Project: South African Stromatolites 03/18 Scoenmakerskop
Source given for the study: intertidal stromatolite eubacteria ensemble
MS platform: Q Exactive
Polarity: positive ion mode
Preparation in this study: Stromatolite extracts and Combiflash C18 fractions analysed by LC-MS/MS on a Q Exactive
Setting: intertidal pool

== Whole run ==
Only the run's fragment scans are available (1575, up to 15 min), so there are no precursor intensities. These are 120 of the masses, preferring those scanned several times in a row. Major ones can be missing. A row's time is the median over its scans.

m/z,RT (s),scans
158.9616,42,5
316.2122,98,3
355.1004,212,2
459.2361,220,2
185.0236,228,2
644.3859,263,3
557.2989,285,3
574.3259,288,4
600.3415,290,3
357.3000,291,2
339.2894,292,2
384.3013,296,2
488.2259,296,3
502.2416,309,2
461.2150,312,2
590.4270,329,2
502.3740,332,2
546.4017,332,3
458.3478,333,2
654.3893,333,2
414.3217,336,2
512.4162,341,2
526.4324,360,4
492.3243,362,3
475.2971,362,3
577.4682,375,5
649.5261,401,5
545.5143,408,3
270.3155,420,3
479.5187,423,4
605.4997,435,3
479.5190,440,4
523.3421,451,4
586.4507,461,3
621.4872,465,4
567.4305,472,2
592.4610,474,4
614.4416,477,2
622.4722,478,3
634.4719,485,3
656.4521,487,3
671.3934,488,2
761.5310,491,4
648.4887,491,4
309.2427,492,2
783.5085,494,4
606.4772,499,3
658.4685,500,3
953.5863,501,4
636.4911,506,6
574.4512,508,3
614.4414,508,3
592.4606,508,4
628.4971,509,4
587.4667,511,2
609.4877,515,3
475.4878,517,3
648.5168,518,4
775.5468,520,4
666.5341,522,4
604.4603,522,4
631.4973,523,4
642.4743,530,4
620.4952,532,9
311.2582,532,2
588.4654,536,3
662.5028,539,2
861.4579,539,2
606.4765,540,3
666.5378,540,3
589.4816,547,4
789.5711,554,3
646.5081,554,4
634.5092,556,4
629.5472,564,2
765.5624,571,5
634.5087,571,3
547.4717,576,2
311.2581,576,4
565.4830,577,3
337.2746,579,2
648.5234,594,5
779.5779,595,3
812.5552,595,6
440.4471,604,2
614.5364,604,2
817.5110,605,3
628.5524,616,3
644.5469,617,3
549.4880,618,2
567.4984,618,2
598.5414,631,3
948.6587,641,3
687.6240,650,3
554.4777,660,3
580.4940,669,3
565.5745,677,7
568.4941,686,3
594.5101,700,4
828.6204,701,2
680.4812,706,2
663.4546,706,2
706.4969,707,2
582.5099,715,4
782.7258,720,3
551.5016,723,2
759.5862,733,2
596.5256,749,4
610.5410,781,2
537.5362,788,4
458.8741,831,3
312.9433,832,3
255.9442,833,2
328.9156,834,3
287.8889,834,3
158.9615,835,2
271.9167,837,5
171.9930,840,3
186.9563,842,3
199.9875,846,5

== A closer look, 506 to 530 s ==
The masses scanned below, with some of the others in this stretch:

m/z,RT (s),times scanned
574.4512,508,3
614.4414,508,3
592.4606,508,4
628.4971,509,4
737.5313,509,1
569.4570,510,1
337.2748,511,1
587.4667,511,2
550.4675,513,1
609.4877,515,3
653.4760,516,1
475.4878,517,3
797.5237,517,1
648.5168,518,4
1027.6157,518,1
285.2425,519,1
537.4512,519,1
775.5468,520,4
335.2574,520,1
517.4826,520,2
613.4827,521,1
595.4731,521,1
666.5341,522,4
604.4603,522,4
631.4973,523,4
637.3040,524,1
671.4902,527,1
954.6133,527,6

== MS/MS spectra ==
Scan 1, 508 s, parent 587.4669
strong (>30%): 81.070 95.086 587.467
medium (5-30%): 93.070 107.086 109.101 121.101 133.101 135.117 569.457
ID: Tentative composition C37H63O5+. (p = 0.88).
Peaks: 81.070 C6H9+; 93.070 C7H9+; 95.086 C7H11+; 107.086 C8H11+; 109.101 C8H13+; 133.101 C10H13+; 135.117 C10H15+; 569.457 C37H61O4+ (H2O lost); 587.467 C37H63O5+ precursor

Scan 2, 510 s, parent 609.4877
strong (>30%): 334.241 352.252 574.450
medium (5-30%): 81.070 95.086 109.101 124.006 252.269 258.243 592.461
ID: Likely formula C32H65NO6S ([M+NH4]+, ion C32H69N2O6S+). (p = 0.99).
Candidates for C32H65NO6S [M+NH4]+, with the chance of each: CC(C)CCCCCCCCCCCC(O)C(CS(=O)(=O)O)NC(=O)C(O)CCCCCCCCCCC(C)C: 0.18; CCCCCCCCCCCCCCC(O)C(CS(=O)(=O)O)NC(=O)C(O)CCCCCCCCCCCCC: 0.04; none of these: 0.78
Peaks: 81.070 C6H9+; 95.086 C7H11+; 109.101 C8H13+; 124.006 C2H6NO3S+; 252.269 C17H34N+; 258.243 C15H32NO2+; 334.241 C17H36NO3S+; 352.252 C17H38NO4S+; 574.450 C32H64NO5S+ (H2O + NH3 lost); 592.461 C32H66NO6S+ (NH3 lost)

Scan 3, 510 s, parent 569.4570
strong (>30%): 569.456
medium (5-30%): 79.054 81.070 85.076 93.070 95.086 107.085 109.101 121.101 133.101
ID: The ion is C37H61O4+. (p = 0.99).
Peaks: 79.054 C6H7+; 81.070 C6H9+; 93.070 C7H9+; 95.086 C7H11+; 107.085 C8H11+; 109.101 C8H13+; 133.101 C10H13+; 569.456 C37H61O4+ precursor

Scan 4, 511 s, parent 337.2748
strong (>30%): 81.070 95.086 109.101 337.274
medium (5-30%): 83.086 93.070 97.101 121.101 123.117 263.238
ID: Likely formula C21H38O4 ([M+H-H2O]+, ion C21H37O3+). (p = 0.88).
Peaks: 81.070 C6H9+; 83.086 C6H11+; 93.070 C7H9+; 95.086 C7H11+; 97.101 C7H13+; 109.101 C8H13+; 263.238 C18H31O+ (C3H6O2 lost); 337.274 C21H37O3+ precursor

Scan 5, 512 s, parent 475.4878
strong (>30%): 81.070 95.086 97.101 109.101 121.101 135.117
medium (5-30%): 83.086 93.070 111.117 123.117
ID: Tentative composition C33H63O+. (p = 0.75).
Peaks: 81.070 C6H9+; 83.086 C6H11+; 93.070 C7H9+; 95.086 C7H11+; 97.101 C7H13+; 109.101 C8H13+; 111.117 C8H15+; 135.117 C10H15+

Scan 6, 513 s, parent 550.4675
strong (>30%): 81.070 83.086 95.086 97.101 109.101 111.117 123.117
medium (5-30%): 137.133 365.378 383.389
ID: Likely formula C30H60O7 ([M+NH4]+, ion C30H64NO7+). (p = 0.97).
Peaks: 81.070 C6H9+; 83.086 C6H11+; 95.086 C7H11+; 97.101 C7H13+; 109.101 C8H13+; 111.117 C8H15+; 137.133 C10H17+; 383.389 C25H51O2+

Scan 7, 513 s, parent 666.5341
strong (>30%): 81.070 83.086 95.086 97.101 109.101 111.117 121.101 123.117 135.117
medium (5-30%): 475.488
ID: Low-mass fragments fit 135.117 C10H15+, 111.117 C8H15+, 109.101 C8H13+, 97.101 C7H13+, 95.086 C7H11+, 83.086 C6H11+, 81.070 C6H9+. Formula: undetermined. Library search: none.

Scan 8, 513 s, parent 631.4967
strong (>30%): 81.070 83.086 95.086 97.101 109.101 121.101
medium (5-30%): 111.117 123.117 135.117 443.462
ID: Low-mass fragments fit 135.117 C10H15+, 111.117 C8H15+, 109.101 C8H13+, 97.101 C7H13+, 95.086 C7H11+, 83.086 C6H11+, 81.070 C6H9+. Ranked ion formulas (unconfirmed): C36H71O6S+ 0.17. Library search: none.

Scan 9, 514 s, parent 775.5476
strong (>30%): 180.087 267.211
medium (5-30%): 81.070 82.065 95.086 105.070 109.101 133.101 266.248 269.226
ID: Low-mass fragments fit 133.101 C10H13+, 109.101 C8H13+, 105.070 C8H9+, 95.086 C7H11+, 82.065 C5H8N+, 81.070 C6H9+. Formula: undetermined. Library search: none.

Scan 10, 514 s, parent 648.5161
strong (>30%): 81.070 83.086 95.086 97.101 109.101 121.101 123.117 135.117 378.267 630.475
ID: Low-mass fragments fit 135.117 C10H15+, 109.101 C8H13+, 97.101 C7H13+, 95.086 C7H11+, 83.086 C6H11+, 81.070 C6H9+. Formula: undetermined. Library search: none.

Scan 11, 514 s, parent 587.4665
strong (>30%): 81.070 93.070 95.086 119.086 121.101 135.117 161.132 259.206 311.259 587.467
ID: The ion is C37H63O5+. (p = 1.00). Likely class: Glycerolipids.
Peaks: 81.070 C6H9+; 93.070 C7H9+; 95.086 C7H11+; 119.086 C9H11+; 135.117 C10H15+; 161.132 C12H17+; 259.206 C18H27O+; 311.259 C19H35O3+; 587.467 C37H63O5+ precursor

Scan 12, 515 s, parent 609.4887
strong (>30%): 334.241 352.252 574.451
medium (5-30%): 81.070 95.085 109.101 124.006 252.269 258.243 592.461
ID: Likely formula C32H65NO6S ([M+NH4]+, ion C32H69N2O6S+). (p = 0.99).
Candidates for C32H65NO6S [M+NH4]+, with the chance of each: CC(C)CCCCCCCCCCCC(O)C(CS(=O)(=O)O)NC(=O)C(O)CCCCCCCCCCC(C)C: 0.18; CCCCCCCCCCCCCCC(O)C(CS(=O)(=O)O)NC(=O)C(O)CCCCCCCCCCCCC: 0.04; none of these: 0.78
Peaks: 81.070 C6H9+; 95.085 C7H11+; 109.101 C8H13+; 124.006 C2H6NO3S+; 252.269 C17H34N+; 258.243 C15H32NO2+; 334.241 C17H36NO3S+; 352.252 C17H38NO4S+; 574.451 C32H64NO5S+ (H2O + NH3 lost); 592.461 C32H66NO6S+ (NH3 lost)

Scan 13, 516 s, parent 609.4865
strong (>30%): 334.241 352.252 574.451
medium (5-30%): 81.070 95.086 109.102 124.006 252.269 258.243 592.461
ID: Likely formula C32H65NO6S ([M+NH4]+, ion C32H69N2O6S+). (p = 0.99).
Candidates for C32H65NO6S [M+NH4]+, with the chance of each: CC(C)CCCCCCCCCCCC(O)C(CS(=O)(=O)O)NC(=O)C(O)CCCCCCCCCCC(C)C: 0.18; CCCCCCCCCCCCCCC(O)C(CS(=O)(=O)O)NC(=O)C(O)CCCCCCCCCCCCC: 0.04; none of these: 0.78
Peaks: 81.070 C6H9+; 95.086 C7H11+; 109.102 C8H13+; 124.006 C2H6NO3S+; 252.269 C17H34N+; 258.243 C15H32NO2+; 334.241 C17H36NO3S+; 352.252 C17H38NO4S+; 574.451 C32H64NO5S+ (H2O + NH3 lost); 592.461 C32H66NO6S+ (NH3 lost)

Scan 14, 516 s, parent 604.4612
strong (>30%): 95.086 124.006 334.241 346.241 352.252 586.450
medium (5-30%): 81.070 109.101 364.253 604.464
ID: Likely formula C33H65NO6S ([M+H]+, ion C33H66NO6S+). (p = 0.90).
Candidates for C33H65NO6S [M+H]+, with the chance of each: CCCCCCCCC=CCCCCC(O)C(=O)NC(CS(=O)(=O)O)C(O)CCCCCCCCCCCCCC: 0.12; none of these: 0.88
Peaks: 81.070 C6H9+; 95.086 C7H11+; 109.101 C8H13+; 124.006 C2H6NO3S+; 334.241 C17H36NO3S+; 346.241 C18H36NO3S+; 352.252 C17H38NO4S+; 364.253 C18H38NO4S+; 586.450 C33H64NO5S+ (H2O lost); 604.464 C33H66NO6S+ precursor

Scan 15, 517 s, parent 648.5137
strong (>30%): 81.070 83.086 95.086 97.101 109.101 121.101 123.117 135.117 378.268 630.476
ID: Low-mass fragments fit 135.117 C10H15+, 109.101 C8H13+, 97.101 C7H13+, 95.086 C7H11+, 83.086 C6H11+, 81.070 C6H9+. Formula: undetermined. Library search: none.

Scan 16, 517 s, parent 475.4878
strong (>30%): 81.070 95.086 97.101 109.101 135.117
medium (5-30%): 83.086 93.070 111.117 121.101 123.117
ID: Tentative composition C33H63O+. (p = 0.75).
Peaks: 81.070 C6H9+; 83.086 C6H11+; 93.070 C7H9+; 95.086 C7H11+; 97.101 C7H13+; 109.101 C8H13+; 111.117 C8H15+; 135.117 C10H15+

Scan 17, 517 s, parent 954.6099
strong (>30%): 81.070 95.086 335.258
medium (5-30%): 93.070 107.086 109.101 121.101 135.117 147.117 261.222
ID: Low-mass fragments fit 147.117 C11H15+, 135.117 C10H15+, 109.101 C8H13+, 107.086 C8H11+, 95.086 C7H11+, 93.070 C7H9+, 81.070 C6H9+. Formula: undetermined. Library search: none.

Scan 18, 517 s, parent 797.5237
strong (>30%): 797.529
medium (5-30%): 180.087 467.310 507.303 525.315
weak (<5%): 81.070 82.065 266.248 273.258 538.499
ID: Low-mass fragments fit 82.065 C5H8N+, 81.070 C6H9+. Formula: undetermined. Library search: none.

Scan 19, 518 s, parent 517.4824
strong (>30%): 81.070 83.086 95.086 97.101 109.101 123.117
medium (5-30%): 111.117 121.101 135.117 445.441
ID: Likely formula C31H64O5 ([M+H]+, ion C31H65O5+). (p = 0.97).
Peaks: 81.070 C6H9+; 83.086 C6H11+; 95.086 C7H11+; 97.101 C7H13+; 109.101 C8H13+; 111.117 C8H15+; 135.117 C10H15+; 445.441 C31H57O+

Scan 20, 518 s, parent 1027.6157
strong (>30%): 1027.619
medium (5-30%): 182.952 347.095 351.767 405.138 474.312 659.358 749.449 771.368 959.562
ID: Formula: undetermined. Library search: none.

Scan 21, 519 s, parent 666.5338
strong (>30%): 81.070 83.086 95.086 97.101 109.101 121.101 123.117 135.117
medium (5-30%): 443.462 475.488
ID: Low-mass fragments fit 135.117 C10H15+, 109.101 C8H13+, 97.101 C7H13+, 95.086 C7H11+, 83.086 C6H11+, 81.070 C6H9+. Formula: undetermined. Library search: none.

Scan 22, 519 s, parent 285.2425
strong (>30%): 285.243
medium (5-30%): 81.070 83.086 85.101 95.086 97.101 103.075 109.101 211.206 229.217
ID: The ion is C17H33O3+. (p = 1.00).
Peaks: 81.070 C6H9+; 83.086 C6H11+; 85.101 C6H13+; 95.086 C7H11+; 97.101 C7H13+; 103.075 C5H11O2+; 109.101 C8H13+; 211.206 C14H27O+ (C3H6O2 lost); 229.217 C14H29O2+ (C3H4O lost); 285.243 C17H33O3+ precursor

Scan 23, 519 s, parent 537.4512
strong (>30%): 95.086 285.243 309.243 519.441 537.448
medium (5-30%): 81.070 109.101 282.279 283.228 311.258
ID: The ion is C33H61O5+. (p = 0.95).
Peaks: 81.070 C6H9+; 95.086 C7H11+; 109.101 C8H13+; 283.228 C17H31O3+; 285.243 C17H33O3+; 309.243 C19H33O3+; 311.258 C19H35O3+; 519.441 C33H59O4+ (H2O lost); 537.448 C33H61O5+ precursor

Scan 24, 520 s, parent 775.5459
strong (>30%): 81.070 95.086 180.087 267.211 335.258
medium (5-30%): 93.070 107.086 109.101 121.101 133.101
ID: Low-mass fragments fit 133.101 C10H13+, 109.101 C8H13+, 107.086 C8H11+, 95.086 C7H11+, 93.070 C7H9+, 81.070 C6H9+. Formula: undetermined. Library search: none.

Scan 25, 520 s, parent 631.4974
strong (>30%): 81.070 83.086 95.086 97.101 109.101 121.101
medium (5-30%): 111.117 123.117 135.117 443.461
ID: Low-mass fragments fit 135.117 C10H15+, 111.117 C8H15+, 109.101 C8H13+, 97.101 C7H13+, 95.086 C7H11+, 83.086 C6H11+, 81.070 C6H9+. Ranked ion formulas (unconfirmed): C36H71O6S+ 0.17. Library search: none.

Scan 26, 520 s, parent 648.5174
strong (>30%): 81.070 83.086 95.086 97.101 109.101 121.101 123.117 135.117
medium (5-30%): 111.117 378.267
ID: Low-mass fragments fit 135.117 C10H15+, 111.117 C8H15+, 109.101 C8H13+, 97.101 C7H13+, 95.086 C7H11+, 83.086 C6H11+, 81.070 C6H9+. Formula: undetermined. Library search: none.

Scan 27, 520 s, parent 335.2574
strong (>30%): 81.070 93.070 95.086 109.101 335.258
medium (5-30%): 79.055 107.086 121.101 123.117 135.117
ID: A weak lead: MG 18:3, C21H36O4, [M+H-H2O]+. (p = 0.69).
Peaks: 79.055 C6H7+; 81.070 C6H9+; 93.070 C7H9+; 95.086 C7H11+; 107.086 C8H11+; 109.101 C8H13+; 135.117 C10H15+; 335.258 C21H35O3+ precursor

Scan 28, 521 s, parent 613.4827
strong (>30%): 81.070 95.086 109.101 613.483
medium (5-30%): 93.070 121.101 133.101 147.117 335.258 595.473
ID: The ion is C39H65O5+. (p = 1.00).
Peaks: 81.070 C6H9+; 93.070 C7H9+; 95.086 C7H11+; 109.101 C8H13+; 133.101 C10H13+; 147.117 C11H15+; 335.258 C21H35O3+; 595.473 C39H63O4+ (H2O lost); 613.483 C39H65O5+ precursor

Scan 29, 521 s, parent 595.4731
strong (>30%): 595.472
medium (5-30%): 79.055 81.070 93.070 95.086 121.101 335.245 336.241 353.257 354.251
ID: The ion is C39H63O4+. (p = 1.00). Likely class: Glycerolipids.
Peaks: 79.055 C6H7+; 81.070 C6H9+; 93.070 C7H9+; 95.086 C7H11+; 595.472 C39H63O4+ precursor

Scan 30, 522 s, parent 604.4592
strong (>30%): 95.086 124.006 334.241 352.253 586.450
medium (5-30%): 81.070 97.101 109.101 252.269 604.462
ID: Likely formula C33H65NO6S ([M+H]+, ion C33H66NO6S+). (p = 0.99).
Peaks: 81.070 C6H9+; 95.086 C7H11+; 97.101 C7H13+; 109.101 C8H13+; 124.006 C2H6NO3S+; 252.269 C17H34N+; 334.241 C17H36NO3S+; 352.253 C17H38NO4S+; 586.450 C33H64NO5S+ (H2O lost); 604.462 C33H66NO6S+ precursor

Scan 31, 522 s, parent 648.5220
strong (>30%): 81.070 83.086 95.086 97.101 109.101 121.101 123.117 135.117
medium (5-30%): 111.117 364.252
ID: Low-mass fragments fit 135.117 C10H15+, 111.117 C8H15+, 109.101 C8H13+, 97.101 C7H13+, 95.086 C7H11+, 83.086 C6H11+, 81.070 C6H9+. Formula: undetermined. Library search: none.

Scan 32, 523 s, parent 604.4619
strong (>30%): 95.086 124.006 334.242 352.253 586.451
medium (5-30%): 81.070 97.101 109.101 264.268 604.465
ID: Likely formula C33H65NO6S ([M+H]+, ion C33H66NO6S+). (p = 0.99). Likely class: Fatty Acyls.
Peaks: 81.070 C6H9+; 95.086 C7H11+; 97.101 C7H13+; 109.101 C8H13+; 124.006 C2H6NO3S+; 264.268 C18H34N+; 334.242 C17H36NO3S+; 352.253 C17H38NO4S+; 586.451 C33H64NO5S+ (H2O lost); 604.465 C33H66NO6S+ precursor

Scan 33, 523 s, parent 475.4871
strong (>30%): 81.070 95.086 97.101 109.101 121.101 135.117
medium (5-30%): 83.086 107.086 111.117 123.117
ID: Tentative composition C33H63O+. (p = 0.75).
Peaks: 81.070 C6H9+; 83.086 C6H11+; 95.086 C7H11+; 97.101 C7H13+; 107.086 C8H11+; 109.101 C8H13+; 111.117 C8H15+; 135.117 C10H15+

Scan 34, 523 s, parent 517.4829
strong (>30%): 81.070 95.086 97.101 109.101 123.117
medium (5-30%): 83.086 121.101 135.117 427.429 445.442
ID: Likely formula C31H64O5 ([M+H]+, ion C31H65O5+). (p = 0.97).
Peaks: 81.070 C6H9+; 83.086 C6H11+; 95.086 C7H11+; 97.101 C7H13+; 109.101 C8H13+; 135.117 C10H15+; 427.429 C31H55+; 445.442 C31H57O+

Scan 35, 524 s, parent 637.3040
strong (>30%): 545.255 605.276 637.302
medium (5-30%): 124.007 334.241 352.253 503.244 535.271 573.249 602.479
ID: Likely formula C37H40N4O6 ([M+H]+, ion C37H41N4O6+). (p = 0.94).
Candidates for C37H40N4O6 [M+H]+, with the chance of each: C=Cc1c(C)c2cc3nc(c(CC(=O)OC)c4nc(cc5[nH]c(cc1[nH]2)c(C)c5CC)C(C)=C4C(=O)OC)C(=CCC(=O)OC)C3C: 0.26; C=Cc1c(C)c2cc3nc(c(CCC(=O)OC)c4nc(cc5[nH]c(cc1[nH]2)c(C)c5CC)C(C)=C4C(=O)OC)C(CCC(=O)O)=C3C: 0.03; none of these: 0.71
Peaks: 334.241 C23H30N2+•; 352.253 C23H32N2O+•; 535.271 C33H35N4O3+; 545.255 C34H33N4O3+ (C3H8O3 lost); 573.249 C35H33N4O4+; 605.276 C36H37N4O5+ (CH4O lost); 637.302 C37H41N4O6+ precursor

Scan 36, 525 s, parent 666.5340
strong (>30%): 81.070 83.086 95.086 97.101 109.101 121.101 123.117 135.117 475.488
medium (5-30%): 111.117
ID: Low-mass fragments fit 135.117 C10H15+, 111.117 C8H15+, 109.101 C8H13+, 97.101 C7H13+, 95.086 C7H11+, 83.086 C6H11+, 81.070 C6H9+. Formula: undetermined. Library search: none.

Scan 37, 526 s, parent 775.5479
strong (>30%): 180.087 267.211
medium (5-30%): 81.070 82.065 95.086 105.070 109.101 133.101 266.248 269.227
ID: Low-mass fragments fit 133.101 C10H13+, 109.101 C8H13+, 105.070 C8H9+, 95.086 C7H11+, 82.065 C5H8N+, 81.070 C6H9+. Formula: undetermined. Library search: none.

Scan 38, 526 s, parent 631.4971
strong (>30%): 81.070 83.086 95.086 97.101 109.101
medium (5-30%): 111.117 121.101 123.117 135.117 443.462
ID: Low-mass fragments fit 135.117 C10H15+, 111.117 C8H15+, 109.101 C8H13+, 97.101 C7H13+, 95.086 C7H11+, 83.086 C6H11+, 81.070 C6H9+. Ranked ion formulas (unconfirmed): C38H68N2O3P+ 0.11. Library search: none.

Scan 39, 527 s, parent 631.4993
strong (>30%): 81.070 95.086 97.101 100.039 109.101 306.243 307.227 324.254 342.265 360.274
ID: Low-mass fragments fit 109.101 C8H13+, 100.039 C4H6NO2+, 97.101 C7H13+, 95.086 C7H11+, 81.070 C6H9+. Formula: undetermined. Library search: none.

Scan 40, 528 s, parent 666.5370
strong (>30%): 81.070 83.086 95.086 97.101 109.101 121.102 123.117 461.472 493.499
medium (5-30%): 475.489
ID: Low-mass fragments fit 109.101 C8H13+, 97.101 C7H13+, 95.086 C7H11+, 83.086 C6H11+, 81.070 C6H9+. Ranked ion formulas (unconfirmed): C43H73NO2P+ 0.10. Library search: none.

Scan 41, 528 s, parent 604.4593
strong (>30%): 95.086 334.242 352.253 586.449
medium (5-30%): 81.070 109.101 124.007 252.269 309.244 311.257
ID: Likely formula C33H65NO6S ([M+H]+, ion C33H66NO6S+). (p = 0.90).
Candidates for C33H65NO6S [M+H]+, with the chance of each: CCCCCCCCC=CCCCCC(O)C(=O)NC(CS(=O)(=O)O)C(O)CCCCCCCCCCCCCC: 0.12; none of these: 0.88
Peaks: 81.070 C6H9+; 95.086 C7H11+; 109.101 C8H13+; 124.007 C2H6NO3S+; 252.269 C17H34N+; 309.244 C22H31N+•; 311.257 C19H35O3+; 334.242 C17H36NO3S+; 352.253 C17H38NO4S+; 586.449 C33H64NO5S+ (H2O lost)

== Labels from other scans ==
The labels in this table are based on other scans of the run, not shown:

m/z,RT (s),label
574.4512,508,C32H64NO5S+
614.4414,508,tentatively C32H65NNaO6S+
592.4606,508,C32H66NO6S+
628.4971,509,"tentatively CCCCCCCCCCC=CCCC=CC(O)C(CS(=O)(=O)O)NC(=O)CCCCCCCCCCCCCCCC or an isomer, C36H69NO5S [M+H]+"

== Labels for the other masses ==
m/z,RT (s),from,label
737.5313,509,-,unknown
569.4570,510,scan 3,C37H61O4+
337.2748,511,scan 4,probably C21H38O4 [M+H-H2O]+
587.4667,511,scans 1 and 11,tentatively C37H63O5+
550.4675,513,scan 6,probably C30H60O7 [M+NH4]+
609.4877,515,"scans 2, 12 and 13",probably C32H65NO6S [M+NH4]+
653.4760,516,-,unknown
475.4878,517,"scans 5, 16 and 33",tentatively C33H63O+
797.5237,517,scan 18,unknown
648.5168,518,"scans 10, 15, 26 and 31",unknown
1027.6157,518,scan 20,unknown
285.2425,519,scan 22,C17H33O3+
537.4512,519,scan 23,C33H61O5+
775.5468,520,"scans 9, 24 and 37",unknown
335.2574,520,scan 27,"tentatively MG 18:3, C21H36O4 [M+H-H2O]+"
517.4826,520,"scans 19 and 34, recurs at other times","probably C31H64O5 [M+H]+ (perhaps background, or a peak's tail)"
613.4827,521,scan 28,C39H65O5+
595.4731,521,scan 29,C39H63O4+
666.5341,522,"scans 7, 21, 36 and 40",unknown
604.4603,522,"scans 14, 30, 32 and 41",probably C33H65NO6S [M+H]+
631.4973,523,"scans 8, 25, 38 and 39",unknown
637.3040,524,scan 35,probably C37H40N4O6 [M+H]+
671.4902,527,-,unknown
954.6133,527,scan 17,unknown